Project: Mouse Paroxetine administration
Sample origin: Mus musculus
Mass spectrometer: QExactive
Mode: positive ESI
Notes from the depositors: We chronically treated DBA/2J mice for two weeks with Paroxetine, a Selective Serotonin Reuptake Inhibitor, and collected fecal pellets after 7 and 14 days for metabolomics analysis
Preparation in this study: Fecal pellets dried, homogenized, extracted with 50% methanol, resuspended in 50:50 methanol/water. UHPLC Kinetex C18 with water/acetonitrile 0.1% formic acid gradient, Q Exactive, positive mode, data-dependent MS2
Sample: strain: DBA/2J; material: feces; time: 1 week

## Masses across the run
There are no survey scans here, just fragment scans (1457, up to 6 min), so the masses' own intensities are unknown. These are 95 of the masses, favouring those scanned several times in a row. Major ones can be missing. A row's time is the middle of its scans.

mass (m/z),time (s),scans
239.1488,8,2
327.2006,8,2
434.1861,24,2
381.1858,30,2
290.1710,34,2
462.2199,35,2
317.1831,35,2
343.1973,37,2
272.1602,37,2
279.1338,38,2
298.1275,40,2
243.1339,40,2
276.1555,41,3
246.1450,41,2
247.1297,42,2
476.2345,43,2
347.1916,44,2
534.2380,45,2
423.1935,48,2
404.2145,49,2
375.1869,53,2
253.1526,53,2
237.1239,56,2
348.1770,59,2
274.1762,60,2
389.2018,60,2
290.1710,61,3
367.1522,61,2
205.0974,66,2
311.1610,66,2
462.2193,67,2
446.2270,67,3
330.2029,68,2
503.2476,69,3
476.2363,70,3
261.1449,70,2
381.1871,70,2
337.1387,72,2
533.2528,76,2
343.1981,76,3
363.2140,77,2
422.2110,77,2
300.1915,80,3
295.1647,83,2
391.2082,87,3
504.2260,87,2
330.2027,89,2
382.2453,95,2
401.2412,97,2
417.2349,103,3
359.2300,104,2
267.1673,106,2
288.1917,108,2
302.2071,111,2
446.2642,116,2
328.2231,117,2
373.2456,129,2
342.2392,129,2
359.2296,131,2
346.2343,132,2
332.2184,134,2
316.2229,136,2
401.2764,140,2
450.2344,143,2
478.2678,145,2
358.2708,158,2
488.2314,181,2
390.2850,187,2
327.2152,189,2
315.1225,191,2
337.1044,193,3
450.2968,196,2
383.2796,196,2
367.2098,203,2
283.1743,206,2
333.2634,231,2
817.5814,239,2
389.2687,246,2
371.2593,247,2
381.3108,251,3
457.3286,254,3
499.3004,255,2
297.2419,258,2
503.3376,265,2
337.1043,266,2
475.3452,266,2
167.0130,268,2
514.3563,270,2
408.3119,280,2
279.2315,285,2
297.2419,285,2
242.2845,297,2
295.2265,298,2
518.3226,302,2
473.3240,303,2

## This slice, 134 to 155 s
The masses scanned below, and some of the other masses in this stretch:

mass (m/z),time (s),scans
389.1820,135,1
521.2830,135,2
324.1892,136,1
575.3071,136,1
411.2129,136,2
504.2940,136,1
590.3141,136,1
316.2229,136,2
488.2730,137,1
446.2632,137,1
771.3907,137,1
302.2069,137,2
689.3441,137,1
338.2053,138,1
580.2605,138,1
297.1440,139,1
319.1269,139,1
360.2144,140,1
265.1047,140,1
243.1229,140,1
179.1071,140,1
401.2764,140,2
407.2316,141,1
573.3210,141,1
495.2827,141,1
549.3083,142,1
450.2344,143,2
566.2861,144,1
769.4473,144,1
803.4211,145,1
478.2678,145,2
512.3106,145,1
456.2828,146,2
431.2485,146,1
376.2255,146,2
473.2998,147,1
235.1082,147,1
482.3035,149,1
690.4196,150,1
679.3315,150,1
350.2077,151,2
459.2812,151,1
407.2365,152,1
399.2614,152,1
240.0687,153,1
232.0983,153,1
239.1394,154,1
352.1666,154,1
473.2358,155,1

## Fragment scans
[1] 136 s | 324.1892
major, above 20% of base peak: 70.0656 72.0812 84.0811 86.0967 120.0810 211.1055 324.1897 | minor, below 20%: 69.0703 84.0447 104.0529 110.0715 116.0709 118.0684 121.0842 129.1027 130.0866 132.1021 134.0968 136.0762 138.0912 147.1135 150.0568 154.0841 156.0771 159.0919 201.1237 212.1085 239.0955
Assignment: C14H27N3NaO4+; most likely C14H27N3O4 as [M+Na]+. No structure assigned.

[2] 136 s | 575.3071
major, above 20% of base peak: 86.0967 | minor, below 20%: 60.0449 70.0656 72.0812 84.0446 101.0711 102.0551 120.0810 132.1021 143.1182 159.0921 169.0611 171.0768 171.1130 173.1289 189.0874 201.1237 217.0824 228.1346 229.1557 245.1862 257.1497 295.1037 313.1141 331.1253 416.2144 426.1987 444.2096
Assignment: By mass alone: 102.0551 C4H8NO2+, 86.0967 C5H12N+, 72.0812 C4H10N+, 70.0656 C4H8N+, 60.0449 C2H6NO+. Commonly read as 86.0967 (leucine or isoleucine immonium), 70.0656 (proline immonium), though other structures fit.

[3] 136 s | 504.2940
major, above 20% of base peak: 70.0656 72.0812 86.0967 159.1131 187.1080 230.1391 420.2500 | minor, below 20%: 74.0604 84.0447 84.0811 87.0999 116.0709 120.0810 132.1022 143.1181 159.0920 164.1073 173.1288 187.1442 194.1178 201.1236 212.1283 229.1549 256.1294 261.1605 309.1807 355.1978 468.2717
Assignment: Neutral losses: 2 H2O to 468.2717. By mass alone: 86.0967 C5H12N+, 84.0811 C5H10N+, 74.0604 C3H8NO+, 72.0812 C4H10N+, 70.0656 C4H8N+. Commonly read as 86.0967 (leucine or isoleucine immonium), 70.0656 (proline immonium), though other structures fit.

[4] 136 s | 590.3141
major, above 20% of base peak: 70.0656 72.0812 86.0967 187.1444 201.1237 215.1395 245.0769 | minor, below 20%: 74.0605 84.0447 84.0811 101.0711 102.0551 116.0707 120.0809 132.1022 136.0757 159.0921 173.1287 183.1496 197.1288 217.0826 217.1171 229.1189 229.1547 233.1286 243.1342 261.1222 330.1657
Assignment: By mass alone: 116.0707 C5H10NO2+, 86.0967 C5H12N+, 84.0447 C4H6NO+, 72.0812 C4H10N+, 70.0656 C4H8N+. Commonly read as 86.0967 (leucine or isoleucine immonium), 84.0447 (glutamate or glutamine fragment), 70.0656 (proline immonium), though other structures fit.

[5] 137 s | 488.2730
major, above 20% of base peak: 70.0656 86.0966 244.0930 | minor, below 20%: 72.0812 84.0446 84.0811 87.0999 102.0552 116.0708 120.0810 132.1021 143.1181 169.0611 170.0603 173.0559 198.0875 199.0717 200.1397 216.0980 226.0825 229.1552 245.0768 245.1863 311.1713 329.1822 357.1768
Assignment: Ion formula probably C21H38N5O8+.

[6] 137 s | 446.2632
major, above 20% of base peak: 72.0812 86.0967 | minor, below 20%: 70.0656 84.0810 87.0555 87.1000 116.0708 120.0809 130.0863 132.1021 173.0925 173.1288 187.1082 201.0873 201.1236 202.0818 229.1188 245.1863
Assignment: By mass alone: 86.0967 C5H12N+, 84.0810 C5H10N+, 72.0812 C4H10N+, 70.0656 C4H8N+. Commonly read as 86.0967 (leucine or isoleucine immonium), though other structures fit.

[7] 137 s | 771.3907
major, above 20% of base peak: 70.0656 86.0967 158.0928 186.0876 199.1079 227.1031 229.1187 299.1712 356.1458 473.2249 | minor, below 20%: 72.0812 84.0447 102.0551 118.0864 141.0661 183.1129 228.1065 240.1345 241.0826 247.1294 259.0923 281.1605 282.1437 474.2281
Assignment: C33H55N8O13+; most likely C33H54N8O13 as [M+H]+. No structure assigned.

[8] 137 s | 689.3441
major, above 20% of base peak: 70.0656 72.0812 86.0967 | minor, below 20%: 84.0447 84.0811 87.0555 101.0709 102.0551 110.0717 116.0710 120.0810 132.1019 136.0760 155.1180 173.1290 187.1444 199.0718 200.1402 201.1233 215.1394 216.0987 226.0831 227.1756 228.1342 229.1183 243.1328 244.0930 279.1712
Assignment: By mass alone: 87.0555 C3H7N2O+, 86.0967 C5H12N+, 84.0811 C5H10N+, 72.0812 C4H10N+, 70.0656 C4H8N+. Commonly read as 70.0656 (proline immonium), though other structures fit.

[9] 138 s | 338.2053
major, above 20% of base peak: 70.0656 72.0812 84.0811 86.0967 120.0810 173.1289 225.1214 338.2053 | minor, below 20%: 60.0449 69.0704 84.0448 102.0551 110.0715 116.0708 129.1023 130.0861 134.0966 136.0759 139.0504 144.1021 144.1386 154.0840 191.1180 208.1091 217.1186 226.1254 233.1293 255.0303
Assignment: C15H29N3NaO4+; most likely C15H29N3O4 as [M+Na]+. No structure assigned.

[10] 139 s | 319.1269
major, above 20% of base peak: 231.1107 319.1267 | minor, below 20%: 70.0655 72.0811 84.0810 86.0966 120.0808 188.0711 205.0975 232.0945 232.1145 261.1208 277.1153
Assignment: Ion formula probably C14H20N2NaO5+.

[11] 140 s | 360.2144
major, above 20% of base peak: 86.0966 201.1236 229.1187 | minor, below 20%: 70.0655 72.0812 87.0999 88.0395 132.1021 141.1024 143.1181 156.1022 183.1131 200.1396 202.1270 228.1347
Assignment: C16H30N3O6+; most likely C16H29N3O6 as [M+H]+. No structure assigned.
Ranked candidates for C16H29N3O6 [M+H]+:
Ile-Asp-Ile, CCC(C)C(N)C(=O)NC(CC(=O)O)C(=O)NC(C(=O)O)C(C)CC, p=0.13
Leu-Asp-Ile, CCC(C)C(NC(=O)C(CC(=O)O)NC(=O)C(N)CC(C)C)C(=O)O, p=0.08
Ile-Asp-Leu, CCC(C)C(N)C(=O)NC(CC(=O)O)C(=O)NC(CC(C)C)C(=O)O, p=0.06
Leu-Asp-Leu, CC(C)CC(N)C(=O)NC(CC(=O)O)C(=O)NC(CC(C)C)C(=O)O, p=0.06
not listed, p=0.67

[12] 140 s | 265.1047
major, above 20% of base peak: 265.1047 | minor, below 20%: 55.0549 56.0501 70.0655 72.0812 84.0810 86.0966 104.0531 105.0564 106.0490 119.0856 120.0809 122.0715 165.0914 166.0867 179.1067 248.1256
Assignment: By mass alone: 86.0966 C5H12N+, 84.0810 C5H10N+, 72.0812 C4H10N+, 70.0655 C4H8N+, 56.0501 C3H6N+. Commonly read as 86.0966 (leucine or isoleucine immonium), 84.0810 (lysine or pipecolate immonium), 70.0655 (proline immonium), though other structures fit.

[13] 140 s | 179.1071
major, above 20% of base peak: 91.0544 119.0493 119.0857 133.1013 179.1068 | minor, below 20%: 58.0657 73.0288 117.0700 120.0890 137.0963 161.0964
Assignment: Neutral losses: H2O to 161.0964, C2H2O to 137.0963, CH2O2 to 133.1013, C2H4O2 to 119.0857. C11H15O2+; most likely C11H14O2 as [M+H]+. No structure assigned.

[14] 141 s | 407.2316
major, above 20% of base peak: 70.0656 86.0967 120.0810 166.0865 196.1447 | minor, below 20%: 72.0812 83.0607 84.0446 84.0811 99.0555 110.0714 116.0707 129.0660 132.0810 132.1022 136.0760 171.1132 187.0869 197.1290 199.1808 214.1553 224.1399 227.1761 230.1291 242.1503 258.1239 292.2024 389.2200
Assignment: Tentatively Gln-Ile-Phe, CCC(C)C(NC(=O)C(N)CCC(N)=O)C(=O)NC(Cc1ccccc1)C(=O)O or a related isomer (C20H30N4O5, [M+H]+).
Ranked candidates for C20H30N4O5 [M+H]+:
Gln-Ile-Phe, CCC(C)C(NC(=O)C(N)CCC(N)=O)C(=O)NC(Cc1ccccc1)C(=O)O, p=0.26
Gln-Leu-Phe, CC(C)CC(NC(=O)C(N)CCC(N)=O)C(=O)NC(Cc1ccccc1)C(=O)O, p=0.08
not listed, p=0.66

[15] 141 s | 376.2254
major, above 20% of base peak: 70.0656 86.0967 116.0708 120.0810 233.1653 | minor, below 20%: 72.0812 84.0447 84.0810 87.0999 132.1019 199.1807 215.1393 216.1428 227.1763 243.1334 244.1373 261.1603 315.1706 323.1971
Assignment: Tentatively Leu-Phe-Pro, CC(C)CC(N)C(=O)NC(Cc1ccccc1)C(=O)N1CCCC1C(=O)O or a related isomer (C20H29N3O4, [M+H]+).
Ranked candidates for C20H29N3O4 [M+H]+:
Leu-Phe-Pro, CC(C)CC(N)C(=O)NC(Cc1ccccc1)C(=O)N1CCCC1C(=O)O, p=0.25
Ile-Phe-Pro, CCC(C)C(N)C(=O)NC(Cc1ccccc1)C(=O)N1CCCC1C(=O)O, p=0.09
Phe-Leu-Pro, CC(C)CC(NC(=O)C(N)Cc1ccccc1)C(=O)N1CCCC1C(=O)O, p=0.04
Phe-Ile-Pro, CCC(C)C(NC(=O)C(N)Cc1ccccc1)C(=O)N1CCCC1C(=O)O, p=0.04
not listed, p=0.58

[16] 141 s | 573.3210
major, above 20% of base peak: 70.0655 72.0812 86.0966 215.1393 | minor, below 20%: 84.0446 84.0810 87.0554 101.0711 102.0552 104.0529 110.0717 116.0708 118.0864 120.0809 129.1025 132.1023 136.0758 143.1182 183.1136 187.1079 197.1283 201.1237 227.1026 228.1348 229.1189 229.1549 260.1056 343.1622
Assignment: By mass alone: 116.0708 C5H10NO2+, 86.0966 C5H12N+, 84.0446 C4H6NO+, 72.0812 C4H10N+, 70.0655 C4H8N+. Commonly read as 86.0966 (leucine or isoleucine immonium), 70.0655 (proline immonium), though other structures fit. Ranked ion formulas (unconfirmed): C28H49N2O8S+ 0.10.

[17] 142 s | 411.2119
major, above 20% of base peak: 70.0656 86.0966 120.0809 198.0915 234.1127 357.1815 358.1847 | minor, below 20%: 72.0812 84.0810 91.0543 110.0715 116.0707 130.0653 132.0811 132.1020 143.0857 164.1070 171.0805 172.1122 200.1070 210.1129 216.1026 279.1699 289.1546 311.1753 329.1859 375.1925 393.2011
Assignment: Neutral losses: 3 H2O to 357.1815. C20H31N2O7+; most likely C20H30N2O7 as [M+H]+. No structure assigned. Class: Carboxylic acids and derivatives.

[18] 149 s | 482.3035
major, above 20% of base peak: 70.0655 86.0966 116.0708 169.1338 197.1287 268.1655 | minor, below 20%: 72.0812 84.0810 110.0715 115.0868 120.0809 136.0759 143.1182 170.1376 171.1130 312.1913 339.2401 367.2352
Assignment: By mass alone: 116.0708 C5H10NO2+, 86.0966 C5H12N+, 84.0810 C5H10N+, 72.0812 C4H10N+, 70.0655 C4H8N+. Commonly read as 86.0966 (leucine or isoleucine immonium), 70.0655 (proline immonium), though other structures fit.

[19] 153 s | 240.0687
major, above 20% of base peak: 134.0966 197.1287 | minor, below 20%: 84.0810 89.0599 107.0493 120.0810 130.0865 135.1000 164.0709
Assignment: Ion formula probably C11H14NO3S+.
Ranked candidates for C11H13NO3S [M+H]+:
CSCCC1C(=O)OCc2ccc(C=O)n21, p=0.06
2-(N-formylanilino)-3-methylsulfanylpropanoic acid, CSCC(C(=O)O)N(C=O)c1ccccc1, p=0.06
not listed, p=0.88

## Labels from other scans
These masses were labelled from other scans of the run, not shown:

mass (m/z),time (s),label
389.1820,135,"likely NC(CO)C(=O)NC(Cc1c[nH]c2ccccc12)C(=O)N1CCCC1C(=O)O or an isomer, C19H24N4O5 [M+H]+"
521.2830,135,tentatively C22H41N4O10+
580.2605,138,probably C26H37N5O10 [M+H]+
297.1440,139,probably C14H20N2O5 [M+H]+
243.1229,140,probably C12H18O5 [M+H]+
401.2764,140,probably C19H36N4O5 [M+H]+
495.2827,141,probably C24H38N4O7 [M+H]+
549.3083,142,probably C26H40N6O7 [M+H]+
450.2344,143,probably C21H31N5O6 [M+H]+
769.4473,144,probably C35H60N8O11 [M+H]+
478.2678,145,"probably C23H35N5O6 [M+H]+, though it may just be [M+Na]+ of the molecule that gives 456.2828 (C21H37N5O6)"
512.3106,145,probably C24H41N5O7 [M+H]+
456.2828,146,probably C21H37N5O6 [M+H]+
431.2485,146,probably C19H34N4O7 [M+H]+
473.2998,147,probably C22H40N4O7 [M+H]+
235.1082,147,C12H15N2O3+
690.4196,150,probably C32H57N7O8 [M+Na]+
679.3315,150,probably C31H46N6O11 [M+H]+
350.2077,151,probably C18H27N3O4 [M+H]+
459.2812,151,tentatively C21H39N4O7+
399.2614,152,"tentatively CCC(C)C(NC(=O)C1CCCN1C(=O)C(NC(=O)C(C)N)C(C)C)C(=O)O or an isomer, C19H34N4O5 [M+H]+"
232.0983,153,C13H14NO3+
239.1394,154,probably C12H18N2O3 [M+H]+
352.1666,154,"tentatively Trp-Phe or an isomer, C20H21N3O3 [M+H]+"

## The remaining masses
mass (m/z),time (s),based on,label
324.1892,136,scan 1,probably C14H27N3O4 [M+Na]+
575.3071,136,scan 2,unlabelled
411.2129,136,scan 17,probably C20H30N2O7 [M+H]+
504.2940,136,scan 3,unlabelled
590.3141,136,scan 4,unlabelled
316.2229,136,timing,probably [M+H]+ of the molecule that gives 338.2053 (C15H29N3O4)
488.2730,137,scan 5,tentatively C21H38N5O8+
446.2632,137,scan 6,unlabelled
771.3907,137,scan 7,probably C33H54N8O13 [M+H]+
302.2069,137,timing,probably [M+H]+ of the molecule that gives 324.1892 (C14H27N3O4)
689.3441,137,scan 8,unlabelled
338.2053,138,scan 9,probably C15H29N3O4 [M+Na]+
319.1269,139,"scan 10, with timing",probably [M+Na]+ of the molecule that gives 297.1440 (C14H20N2O5)
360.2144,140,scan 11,probably C16H29N3O6 [M+H]+
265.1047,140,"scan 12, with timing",probably [M+Na]+ of the molecule that gives 243.1229 (C12H18O5)
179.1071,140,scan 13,probably C11H14O2 [M+H]+
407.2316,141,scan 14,"tentatively Gln-Ile-Phe or an isomer, C20H30N4O5 [M+H]+"
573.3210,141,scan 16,unlabelled
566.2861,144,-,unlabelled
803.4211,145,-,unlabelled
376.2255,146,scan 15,"tentatively Leu-Phe-Pro or an isomer, C20H29N3O4 [M+H]+"
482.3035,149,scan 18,unlabelled
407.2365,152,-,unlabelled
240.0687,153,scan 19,tentatively C11H14NO3S+
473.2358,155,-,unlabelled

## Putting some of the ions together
- At 136 s, 2 masses probably come from one molecule, C14H27N3O4: 324.1892 [M+Na]+ and 302.2069 [M+H]+.
- At 138 s, 2 masses probably come from one molecule, C15H29N3O4: 338.2053 [M+Na]+ and 316.2229 [M+H]+.
- At 139 s, 2 masses probably come from one molecule, C14H20N2O5: 297.1440 [M+H]+ and 319.1269 [M+Na]+.
- At 140 s, 2 masses probably come from one molecule, C12H18O5: 243.1229 [M+H]+ and 265.1047 [M+Na]+.